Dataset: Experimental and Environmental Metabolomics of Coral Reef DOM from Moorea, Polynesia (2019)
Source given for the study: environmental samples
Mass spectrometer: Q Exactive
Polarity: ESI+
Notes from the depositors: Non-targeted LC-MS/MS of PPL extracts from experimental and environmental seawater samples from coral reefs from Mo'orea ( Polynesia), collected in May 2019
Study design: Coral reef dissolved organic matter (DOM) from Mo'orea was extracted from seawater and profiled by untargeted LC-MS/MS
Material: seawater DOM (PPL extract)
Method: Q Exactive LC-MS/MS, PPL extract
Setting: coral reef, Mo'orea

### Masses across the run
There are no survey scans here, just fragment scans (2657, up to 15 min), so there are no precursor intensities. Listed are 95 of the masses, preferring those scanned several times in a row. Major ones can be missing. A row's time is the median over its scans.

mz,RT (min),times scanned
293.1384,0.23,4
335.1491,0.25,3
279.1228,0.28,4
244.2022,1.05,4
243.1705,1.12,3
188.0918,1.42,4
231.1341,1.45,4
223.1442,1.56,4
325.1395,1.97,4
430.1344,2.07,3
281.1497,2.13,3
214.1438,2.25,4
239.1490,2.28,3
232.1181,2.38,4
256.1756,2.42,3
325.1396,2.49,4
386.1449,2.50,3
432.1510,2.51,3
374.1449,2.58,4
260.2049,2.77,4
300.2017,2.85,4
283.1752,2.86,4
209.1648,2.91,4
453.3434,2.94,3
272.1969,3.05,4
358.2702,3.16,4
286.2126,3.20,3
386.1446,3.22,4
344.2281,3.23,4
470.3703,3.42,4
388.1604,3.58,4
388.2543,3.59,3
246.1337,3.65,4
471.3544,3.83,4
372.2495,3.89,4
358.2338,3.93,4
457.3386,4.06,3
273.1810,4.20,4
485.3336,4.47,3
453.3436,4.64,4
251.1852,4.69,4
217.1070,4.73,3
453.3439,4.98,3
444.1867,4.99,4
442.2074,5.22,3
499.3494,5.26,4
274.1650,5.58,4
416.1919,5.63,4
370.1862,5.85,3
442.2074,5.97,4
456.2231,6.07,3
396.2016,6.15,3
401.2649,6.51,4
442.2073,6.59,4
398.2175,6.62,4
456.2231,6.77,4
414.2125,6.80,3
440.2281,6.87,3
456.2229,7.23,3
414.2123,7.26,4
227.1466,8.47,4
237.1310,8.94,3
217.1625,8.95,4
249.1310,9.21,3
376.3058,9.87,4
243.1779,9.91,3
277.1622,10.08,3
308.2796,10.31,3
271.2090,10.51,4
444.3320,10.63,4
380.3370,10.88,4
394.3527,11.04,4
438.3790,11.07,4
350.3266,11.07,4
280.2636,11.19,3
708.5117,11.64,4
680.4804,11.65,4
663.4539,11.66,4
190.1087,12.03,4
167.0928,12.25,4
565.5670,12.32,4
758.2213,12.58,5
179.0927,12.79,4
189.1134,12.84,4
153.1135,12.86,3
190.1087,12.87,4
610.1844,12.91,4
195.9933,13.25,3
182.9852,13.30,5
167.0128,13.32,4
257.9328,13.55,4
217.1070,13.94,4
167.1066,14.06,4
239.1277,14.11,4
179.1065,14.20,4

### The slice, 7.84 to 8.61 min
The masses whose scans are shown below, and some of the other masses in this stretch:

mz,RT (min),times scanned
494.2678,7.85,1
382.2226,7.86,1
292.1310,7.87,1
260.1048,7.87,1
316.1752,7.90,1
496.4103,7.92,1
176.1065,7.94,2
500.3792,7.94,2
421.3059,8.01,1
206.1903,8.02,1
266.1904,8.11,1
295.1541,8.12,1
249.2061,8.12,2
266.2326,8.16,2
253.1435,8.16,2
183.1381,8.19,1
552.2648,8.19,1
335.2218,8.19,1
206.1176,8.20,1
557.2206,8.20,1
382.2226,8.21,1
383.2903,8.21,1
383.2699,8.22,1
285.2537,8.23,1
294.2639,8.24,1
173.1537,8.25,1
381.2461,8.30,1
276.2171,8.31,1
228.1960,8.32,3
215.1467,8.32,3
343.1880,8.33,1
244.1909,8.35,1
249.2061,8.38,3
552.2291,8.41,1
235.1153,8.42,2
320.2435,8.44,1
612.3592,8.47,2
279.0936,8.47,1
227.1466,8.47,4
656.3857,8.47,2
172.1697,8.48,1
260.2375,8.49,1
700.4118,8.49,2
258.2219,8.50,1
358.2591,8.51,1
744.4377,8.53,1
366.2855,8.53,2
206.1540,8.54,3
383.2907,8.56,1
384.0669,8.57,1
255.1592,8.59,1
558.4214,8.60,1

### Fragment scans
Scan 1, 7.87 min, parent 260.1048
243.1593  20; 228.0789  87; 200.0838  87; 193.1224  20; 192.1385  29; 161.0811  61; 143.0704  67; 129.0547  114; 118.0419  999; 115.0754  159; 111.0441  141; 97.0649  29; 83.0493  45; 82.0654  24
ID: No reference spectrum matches. Ranked ion formulas (unconfirmed): C11H19NO4P+ 0.46; C12H19ClNO3+ 0.09. Low-mass fragments fit 143.0704 C7H11O3+, 129.0547 C6H9O3+, 115.0754 C6H11O2+, 111.0441 C6H7O2+.

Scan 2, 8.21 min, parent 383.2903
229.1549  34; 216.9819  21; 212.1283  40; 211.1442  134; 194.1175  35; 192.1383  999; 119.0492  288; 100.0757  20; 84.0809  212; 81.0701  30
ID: The ion is C21H39N2O4+. This scan alone may not settle the call. Confidence 0.91.
Assigned peaks:
- m/z 84.0809 C5H10N+
- m/z 119.0492 C8H7O+
- m/z 192.1383 C12H18NO+
- m/z 211.1442 C11H19N2O2+

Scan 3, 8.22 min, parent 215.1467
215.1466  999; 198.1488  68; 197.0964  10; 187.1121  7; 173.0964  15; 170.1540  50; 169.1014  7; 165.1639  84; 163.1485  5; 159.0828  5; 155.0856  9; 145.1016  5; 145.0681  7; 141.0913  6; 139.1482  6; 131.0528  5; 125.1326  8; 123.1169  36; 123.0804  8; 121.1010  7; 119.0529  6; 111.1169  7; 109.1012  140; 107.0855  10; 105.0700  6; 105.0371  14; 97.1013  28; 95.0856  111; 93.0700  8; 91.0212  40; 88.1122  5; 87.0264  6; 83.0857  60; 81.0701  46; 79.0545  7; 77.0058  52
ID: C12H23OS+; most likely C12H22OS as [M+H]+. No structure assigned. Confidence 0.86.
Assigned peaks:
- m/z 77.0058 C2H5OS+
- m/z 79.0545 C6H7+
- m/z 81.0701 C6H9+
- m/z 83.0857 C6H11+
- m/z 87.0264 C4H7S+
- m/z 91.0212 C3H7OS+
- m/z 93.0700 C7H9+
- m/z 95.0856 C7H11+
- m/z 97.1013 C7H13+
- m/z 105.0371 C4H9OS+
- m/z 105.0700 C8H9+
- m/z 107.0855 C8H11+
- m/z 109.1012 C8H13+
- m/z 111.1169 C8H15+
- m/z 119.0529 C5H11OS+ (loss of C7H12)
- m/z 121.1010 C9H13+
- m/z 123.0804 C8H11O+
- m/z 123.1169 C9H15+ (loss of C3H8OS)
- m/z 125.1326 C9H17+ (loss of C3H6OS)
- m/z 139.1482 C10H19+ (loss of C2H4OS)
- m/z 145.0681 C7H13OS+ (loss of C5H10)
- m/z 165.1639 C12H21+ (loss of H2OS)
- m/z 215.1466 C12H23OS+ (precursor)

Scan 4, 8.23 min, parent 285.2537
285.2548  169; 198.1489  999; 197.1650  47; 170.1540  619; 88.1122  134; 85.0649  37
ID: [M+H]+ of C16H32N2O2; best candidate, uncertain: N,N'-dipentylhexanediamide, CCCCCNC(=O)CCCCC(=O)NCCCCC. Confidence 0.59. Class: Fatty Acyls.
Assigned peaks:
- m/z 88.1122 C5H14N+
- m/z 170.1540 C10H20NO+
- m/z 197.1650 C11H21N2O+ (loss of C5H12O)
- m/z 198.1489 C11H20NO2+ (loss of C5H13N)
- m/z 285.2548 C16H33N2O2+ (precursor)
Candidates for C16H32N2O2 [M+H]+, with the chance of each:
- N,N'-dipentylhexanediamide, CCCCCNC(=O)CCCCC(=O)NCCCCC (0.59)
- N,N'-bis(3-methylbutyl)hexanediamide, CC(C)CCNC(=O)CCCCC(=O)NCCC(C)C (0.06)
- other (0.35)

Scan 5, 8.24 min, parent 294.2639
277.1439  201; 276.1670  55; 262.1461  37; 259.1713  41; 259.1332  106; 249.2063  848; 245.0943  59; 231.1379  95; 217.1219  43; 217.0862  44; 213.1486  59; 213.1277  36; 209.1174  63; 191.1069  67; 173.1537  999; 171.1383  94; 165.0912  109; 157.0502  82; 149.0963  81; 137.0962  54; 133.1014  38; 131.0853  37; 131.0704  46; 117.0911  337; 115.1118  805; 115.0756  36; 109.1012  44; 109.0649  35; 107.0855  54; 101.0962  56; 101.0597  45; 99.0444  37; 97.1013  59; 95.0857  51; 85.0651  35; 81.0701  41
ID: C15H36NO4+; most likely C15H32O4 as [M+NH4]+. No structure assigned. Confidence 0.88.
Assigned peaks:
- m/z 81.0701 C6H9+
- m/z 95.0857 C7H11+
- m/z 97.1013 C7H13+
- m/z 101.0597 C5H9O2+
- m/z 101.0962 C6H13O+
- m/z 107.0855 C8H11+
- m/z 109.1012 C8H13+
- m/z 115.1118 C7H15O+
- m/z 117.0911 C6H13O2+
- m/z 131.0704 C6H11O3+
- m/z 137.0962 C9H13O+
- m/z 249.2063 C13H29O4+ (loss of C2H7N)
Candidates for C15H32O4 [M+NH4]+, with the chance of each:
- 1-[2-[2-(2-ethoxypropoxy)propoxy]propoxy]butane, CCCCOCC(C)OCC(C)OCC(C)OCC (0.11)
- other (0.89)

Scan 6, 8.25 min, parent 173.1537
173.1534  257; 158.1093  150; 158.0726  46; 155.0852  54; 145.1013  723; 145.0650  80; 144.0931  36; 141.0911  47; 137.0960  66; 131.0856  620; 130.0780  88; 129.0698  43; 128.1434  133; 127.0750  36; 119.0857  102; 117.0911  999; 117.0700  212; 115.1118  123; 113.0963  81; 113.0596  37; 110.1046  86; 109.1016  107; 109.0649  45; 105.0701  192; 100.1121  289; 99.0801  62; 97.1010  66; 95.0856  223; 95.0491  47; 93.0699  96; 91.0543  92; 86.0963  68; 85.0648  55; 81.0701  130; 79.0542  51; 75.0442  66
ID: C10H21O2+; most likely C10H20O2 as [M+H]+. No structure assigned.

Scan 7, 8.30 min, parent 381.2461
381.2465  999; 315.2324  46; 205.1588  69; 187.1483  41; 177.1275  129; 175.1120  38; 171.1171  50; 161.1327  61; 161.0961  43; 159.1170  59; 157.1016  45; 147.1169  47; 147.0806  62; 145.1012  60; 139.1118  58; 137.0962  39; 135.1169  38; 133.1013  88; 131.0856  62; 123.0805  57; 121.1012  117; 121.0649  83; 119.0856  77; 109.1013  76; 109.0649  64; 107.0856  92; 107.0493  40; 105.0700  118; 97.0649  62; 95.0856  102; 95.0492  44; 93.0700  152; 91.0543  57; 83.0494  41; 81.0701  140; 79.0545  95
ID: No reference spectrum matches. Ranked ion formulas (unconfirmed): C22H37O3S+ 0.54. Assuming C22H37O3S+: peaks explained: 315.2324 C21H31O2+, 205.1588 C14H21O+, 187.1483 C14H19+, 177.1275 C12H17O+, 175.1120 C12H15O+, 171.1171 C13H15+, 161.1327 C12H17+, 161.0961 C11H13O+, 159.1170 C12H15+, 157.1016 C12H13+, 147.1169 C11H15+, 147.0806 C10H11O+, 145.1012 C11H13+, 139.1118 C9H15O+, 137.0962 C9H13O+, 135.1169 C10H15+, 133.1013 C10H13+, 131.0856 C10H11+, 123.0805 C8H11O+, 121.1012 C9H13+, 121.0649 C8H9O+, 119.0856 C9H11+, 109.1013 C8H13+, 109.0649 C7H9O+, 107.0856 C8H11+, 107.0493 C7H7O+, 105.0700 C8H9+, 97.0649 C6H9O+, 95.0856 C7H11+, 95.0492 C6H7O+, 93.0700 C7H9+, 91.0543 C7H7+, 83.0494 C5H7O+, 81.0701 C6H9+, 79.0545 C6H7+.

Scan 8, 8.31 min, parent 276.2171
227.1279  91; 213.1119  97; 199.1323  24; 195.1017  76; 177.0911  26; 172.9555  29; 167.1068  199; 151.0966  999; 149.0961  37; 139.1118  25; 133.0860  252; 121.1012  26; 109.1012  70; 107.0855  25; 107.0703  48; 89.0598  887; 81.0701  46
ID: Ion formula probably C14H30NO4+. Confidence 0.83.
Assigned peaks:
- m/z 81.0701 C6H9+
- m/z 107.0703 C4H11O3+
- m/z 109.1012 C8H13+
- m/z 151.0966 C6H15O4+
Candidates for C14H26O4 [M+NH4]+, with the chance of each:
- 2-[2-(2-octa-2,7-dienoxyethoxy)ethoxy]ethanol, C=CCCCC=CCOCCOCCOCCO (0.17)
- other (0.83)

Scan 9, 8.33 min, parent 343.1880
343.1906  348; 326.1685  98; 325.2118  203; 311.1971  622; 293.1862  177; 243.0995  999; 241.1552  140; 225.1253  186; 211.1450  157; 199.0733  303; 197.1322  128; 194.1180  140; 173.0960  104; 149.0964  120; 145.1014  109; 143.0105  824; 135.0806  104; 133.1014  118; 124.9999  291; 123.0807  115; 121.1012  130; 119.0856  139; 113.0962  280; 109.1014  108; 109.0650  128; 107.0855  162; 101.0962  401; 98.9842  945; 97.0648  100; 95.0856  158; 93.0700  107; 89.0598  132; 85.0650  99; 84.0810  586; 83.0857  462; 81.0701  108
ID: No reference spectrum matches. No confident formula. Losses from the precursor: C5H8O4 to 211.1450. Low-mass fragments fit 149.0964 C10H13O+, 145.1014 C11H13+, 135.0806 C9H11O+, 133.1014 C10H13+, 123.0807 C8H11O+, 121.1012 C9H13+, 119.0856 C9H11+, 113.0962 C7H13O+, 109.1014 C8H13+, 109.0650 C7H9O+, 107.0855 C8H11+, 101.0962 C6H13O+, 97.0648 C6H9O+, 95.0856 C7H11+, 93.0700 C7H9+, 89.0598 C4H9O2+, 85.0650 C5H9O+, 84.0810 C5H10N+, 83.0857 C6H11+, 81.0701 C6H9+.

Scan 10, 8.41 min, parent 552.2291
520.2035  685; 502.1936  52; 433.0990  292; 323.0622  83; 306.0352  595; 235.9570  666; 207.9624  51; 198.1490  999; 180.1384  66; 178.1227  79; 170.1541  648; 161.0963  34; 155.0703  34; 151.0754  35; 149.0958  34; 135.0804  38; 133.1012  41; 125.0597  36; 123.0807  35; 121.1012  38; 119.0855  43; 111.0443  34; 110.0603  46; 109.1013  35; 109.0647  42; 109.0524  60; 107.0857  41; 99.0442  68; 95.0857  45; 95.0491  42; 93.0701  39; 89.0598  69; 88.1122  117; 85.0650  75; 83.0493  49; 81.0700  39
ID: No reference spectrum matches. Ranked ion formulas (unconfirmed): C20H40N3NaO11P+ 0.32. Losses from the precursor: CH4O to 520.2035. Low-mass fragments fit 170.1541 C10H20NO+, 99.0442 C5H7O2+, 89.0598 C4H9O2+, 88.1122 C5H14N+, 85.0650 C5H9O+.

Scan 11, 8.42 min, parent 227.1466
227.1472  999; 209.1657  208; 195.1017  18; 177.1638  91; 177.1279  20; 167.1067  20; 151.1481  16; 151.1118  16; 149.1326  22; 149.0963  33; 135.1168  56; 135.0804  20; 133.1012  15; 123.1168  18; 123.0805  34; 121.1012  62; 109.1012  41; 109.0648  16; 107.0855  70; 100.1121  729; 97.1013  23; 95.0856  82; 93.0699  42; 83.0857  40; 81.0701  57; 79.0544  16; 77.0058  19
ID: The ion is C13H23OS+. This scan alone may not settle the call.

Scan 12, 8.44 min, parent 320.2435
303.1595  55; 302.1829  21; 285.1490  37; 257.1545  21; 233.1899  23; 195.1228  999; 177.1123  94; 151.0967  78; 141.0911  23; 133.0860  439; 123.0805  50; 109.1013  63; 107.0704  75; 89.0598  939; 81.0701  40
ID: C16H34NO5+; most likely C16H30O5 as [M+NH4]+. No structure assigned. Confidence 0.88.
Assigned peaks:
- m/z 81.0701 C6H9+
- m/z 89.0598 C4H9O2+
- m/z 107.0704 C4H11O3+
- m/z 109.1013 C8H13+
- m/z 123.0805 C8H11O+
- m/z 133.0860 C6H13O3+
- m/z 151.0967 C6H15O4+
- m/z 177.1123 C8H17O4+
- m/z 195.1228 C8H19O5+
Candidates for C16H30O5 [M+NH4]+, with the chance of each:
- 2-[2-[2-(2-octa-2,7-dienoxyethoxy)ethoxy]ethoxy]ethanol, C=CCCCC=CCOCCOCCOCCOCCO (0.18)
- OCCOCCOCCOCCOC1CCC=CCCC1 (in silico) (0.04)
- other (0.78)

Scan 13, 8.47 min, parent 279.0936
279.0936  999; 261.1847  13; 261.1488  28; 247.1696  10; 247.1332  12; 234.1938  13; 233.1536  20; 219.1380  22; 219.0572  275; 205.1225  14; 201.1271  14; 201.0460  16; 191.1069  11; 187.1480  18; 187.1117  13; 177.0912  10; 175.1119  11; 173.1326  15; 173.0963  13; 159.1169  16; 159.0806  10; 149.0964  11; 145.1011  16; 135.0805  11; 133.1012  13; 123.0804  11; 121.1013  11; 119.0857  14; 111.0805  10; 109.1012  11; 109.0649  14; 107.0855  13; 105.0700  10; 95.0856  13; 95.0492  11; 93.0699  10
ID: The ion is C18H16OP+.

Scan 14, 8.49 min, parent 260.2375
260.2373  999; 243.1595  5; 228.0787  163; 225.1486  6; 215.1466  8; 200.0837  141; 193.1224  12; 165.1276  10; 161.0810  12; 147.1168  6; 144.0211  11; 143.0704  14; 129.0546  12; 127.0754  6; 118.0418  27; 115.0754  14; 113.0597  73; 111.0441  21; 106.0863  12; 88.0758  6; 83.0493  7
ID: Ion formula probably C18H30N+. This ion alone may not settle the call.

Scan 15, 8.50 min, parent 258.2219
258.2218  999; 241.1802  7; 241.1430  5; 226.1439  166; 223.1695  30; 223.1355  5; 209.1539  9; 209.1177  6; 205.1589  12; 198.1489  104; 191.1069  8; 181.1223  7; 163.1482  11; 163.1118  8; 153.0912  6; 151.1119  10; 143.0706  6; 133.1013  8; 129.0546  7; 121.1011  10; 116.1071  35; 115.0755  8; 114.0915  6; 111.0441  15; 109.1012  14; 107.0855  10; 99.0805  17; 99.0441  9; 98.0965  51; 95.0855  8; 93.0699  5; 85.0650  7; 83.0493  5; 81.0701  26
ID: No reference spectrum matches. No confident formula. Low-mass fragments fit 163.1482 C12H19+, 121.1011 C9H13+, 109.1012 C8H13+, 107.0855 C8H11+, 98.0965 C6H12N+, 81.0701 C6H9+.

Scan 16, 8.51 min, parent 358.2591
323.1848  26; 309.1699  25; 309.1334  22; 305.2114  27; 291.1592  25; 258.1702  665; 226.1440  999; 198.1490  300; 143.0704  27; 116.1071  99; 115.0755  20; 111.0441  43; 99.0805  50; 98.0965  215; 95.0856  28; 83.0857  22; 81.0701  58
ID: Ion formula probably C19H36NO5+. Confidence 0.71.
Assigned peaks:
- m/z 81.0701 C6H9+
- m/z 98.0965 C6H12N+
- m/z 99.0805 C6H11O+
- m/z 111.0441 C6H7O2+
- m/z 116.1071 C6H14NO+
- m/z 198.1490 C11H20NO2+
- m/z 226.1440 C12H20NO3+
- m/z 258.1702 C13H24NO4+

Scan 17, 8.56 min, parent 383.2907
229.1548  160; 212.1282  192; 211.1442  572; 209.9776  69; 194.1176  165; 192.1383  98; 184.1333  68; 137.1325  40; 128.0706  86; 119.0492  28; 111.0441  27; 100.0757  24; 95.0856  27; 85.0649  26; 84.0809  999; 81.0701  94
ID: Ion formula probably C21H39N2O4+. Confidence 0.55.
Assigned peaks:
- m/z 81.0701 C6H9+
- m/z 84.0809 C5H10N+
- m/z 128.0706 C6H10NO2+
- m/z 184.1333 C10H18NO2+
- m/z 192.1383 C12H18NO+
- m/z 194.1176 C11H16NO2+
- m/z 211.1442 C11H19N2O2+
- m/z 212.1282 C11H18NO3+
- m/z 229.1548 C11H21N2O3+

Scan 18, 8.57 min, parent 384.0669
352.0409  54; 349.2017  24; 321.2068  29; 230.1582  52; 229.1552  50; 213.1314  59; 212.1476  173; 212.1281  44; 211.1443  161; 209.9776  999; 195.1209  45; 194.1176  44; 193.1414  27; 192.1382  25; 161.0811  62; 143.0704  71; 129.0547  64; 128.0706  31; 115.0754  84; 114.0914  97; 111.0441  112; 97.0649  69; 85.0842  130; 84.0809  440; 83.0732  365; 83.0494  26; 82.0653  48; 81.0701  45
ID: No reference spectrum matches. Ranked ion formulas (unconfirmed): C10H20NNaO11P+ 0.54; C17H19ClNO5S+ 0.18. The first would be C10H20NO11P as [M+Na]+. Assuming C10H20NNaO11P+: assigned product ions: 352.0409 C9H16NNaO10P+, 209.9776 C2H6NNaO7P+, 161.0811 C7H13O4+, 143.0704 C7H11O3+, 129.0547 C6H9O3+, 115.0754 C6H11O2+, 114.0914 C6H12NO+, 111.0441 C6H7O2+, 97.0649 C6H9O+, 84.0809 C5H10N+, 82.0653 C5H8N+, 81.0701 C6H9+.

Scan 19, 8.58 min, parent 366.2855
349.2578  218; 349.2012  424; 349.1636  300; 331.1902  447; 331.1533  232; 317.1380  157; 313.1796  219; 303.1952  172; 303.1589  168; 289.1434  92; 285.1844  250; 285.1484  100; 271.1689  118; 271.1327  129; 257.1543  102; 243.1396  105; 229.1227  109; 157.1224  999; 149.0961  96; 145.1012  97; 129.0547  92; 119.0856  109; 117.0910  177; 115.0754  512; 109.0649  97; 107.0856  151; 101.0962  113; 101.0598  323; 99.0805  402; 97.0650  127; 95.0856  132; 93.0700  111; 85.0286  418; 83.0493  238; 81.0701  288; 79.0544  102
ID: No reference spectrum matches. No confident formula. Low-mass fragments fit 157.1224 C9H17O2+, 149.0961 C10H13O+, 145.1012 C11H13+, 129.0547 C6H9O3+, 119.0856 C9H11+, 117.0910 C6H13O2+, 115.0754 C6H11O2+, 109.0649 C7H9O+, 107.0856 C8H11+, 101.0962 C6H13O+, 101.0598 C5H9O2+, 99.0805 C6H11O+, 97.0650 C6H9O+, 95.0856 C7H11+, 93.0700 C7H9+, 85.0286 C4H5O2+, 83.0493 C5H7O+, 81.0701 C6H9+, 79.0544 C6H7+.

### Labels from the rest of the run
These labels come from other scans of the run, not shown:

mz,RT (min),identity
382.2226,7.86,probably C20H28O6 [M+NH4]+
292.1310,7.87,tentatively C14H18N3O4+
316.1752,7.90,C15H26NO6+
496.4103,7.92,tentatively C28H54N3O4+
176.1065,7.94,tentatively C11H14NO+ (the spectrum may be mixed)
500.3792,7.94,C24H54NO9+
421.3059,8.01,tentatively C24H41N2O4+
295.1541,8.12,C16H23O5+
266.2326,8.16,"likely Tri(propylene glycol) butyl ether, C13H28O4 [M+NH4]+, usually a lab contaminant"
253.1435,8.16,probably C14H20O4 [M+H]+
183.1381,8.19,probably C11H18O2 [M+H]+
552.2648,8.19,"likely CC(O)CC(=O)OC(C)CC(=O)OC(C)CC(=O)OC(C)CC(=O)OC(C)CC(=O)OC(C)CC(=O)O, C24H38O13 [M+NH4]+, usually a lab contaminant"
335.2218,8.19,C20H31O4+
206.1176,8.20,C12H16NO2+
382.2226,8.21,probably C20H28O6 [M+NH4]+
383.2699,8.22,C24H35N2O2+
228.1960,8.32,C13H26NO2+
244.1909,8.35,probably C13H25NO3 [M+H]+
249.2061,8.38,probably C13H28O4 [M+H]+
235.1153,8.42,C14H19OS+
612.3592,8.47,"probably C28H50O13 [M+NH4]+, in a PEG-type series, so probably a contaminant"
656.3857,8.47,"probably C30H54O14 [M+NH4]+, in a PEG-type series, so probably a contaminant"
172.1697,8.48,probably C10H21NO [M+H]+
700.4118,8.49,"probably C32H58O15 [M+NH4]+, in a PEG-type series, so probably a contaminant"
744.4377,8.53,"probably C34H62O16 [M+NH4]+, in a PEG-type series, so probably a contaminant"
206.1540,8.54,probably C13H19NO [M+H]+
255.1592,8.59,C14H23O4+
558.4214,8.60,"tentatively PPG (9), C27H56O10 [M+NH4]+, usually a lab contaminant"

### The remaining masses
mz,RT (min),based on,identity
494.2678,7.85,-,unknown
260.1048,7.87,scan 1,unknown
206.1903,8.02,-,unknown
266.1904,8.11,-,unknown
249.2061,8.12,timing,"probably [M+H]+ of the molecule that gives 266.2326 (likely Tri(propylene glycol) butyl ether), usually a lab contaminant"
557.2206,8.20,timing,"probably [M+Na]+ of the molecule that gives 552.2648 (C24H38O13), usually a lab contaminant"
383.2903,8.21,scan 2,probably C21H39N2O4+
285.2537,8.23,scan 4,"tentatively N,N'-dipentylhexanediamide, C16H32N2O2 [M+H]+, usually a lab contaminant"
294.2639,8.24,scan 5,probably C15H32O4 [M+NH4]+
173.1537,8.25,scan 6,probably C10H20O2 [M+H]+
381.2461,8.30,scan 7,unknown
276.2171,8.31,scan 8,tentatively C14H30NO4+
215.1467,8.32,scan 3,probably C12H22OS [M+H]+
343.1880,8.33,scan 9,unknown
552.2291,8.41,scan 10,unknown
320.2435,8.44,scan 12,probably C16H30O5 [M+NH4]+
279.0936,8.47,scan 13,probably C18H16OP+
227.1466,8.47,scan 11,probably C13H23OS+
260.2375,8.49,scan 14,tentatively C18H30N+
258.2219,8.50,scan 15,unknown
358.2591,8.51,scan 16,tentatively C19H36NO5+
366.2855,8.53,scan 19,unknown
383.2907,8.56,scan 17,tentatively C21H39N2O4+
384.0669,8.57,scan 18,unknown

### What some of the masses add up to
- At 8.16 min, 2 masses probably come from one molecule, likely Tri(propylene glycol) butyl ether (C13H28O4), usually a lab contaminant: 266.2326 [M+NH4]+ and 249.2061 [M+H]+.
- At 8.19 min, 2 masses probably come from one molecule, likely CC(O)CC(=O)OC(C)CC(=O)OC(C)CC(=O)OC(C)CC(=O)OC(C)CC(=O)OC(C)CC(=O)O (C24H38O13), usually a lab contaminant: 552.2648 [M+NH4]+ and 557.2206 [M+Na]+.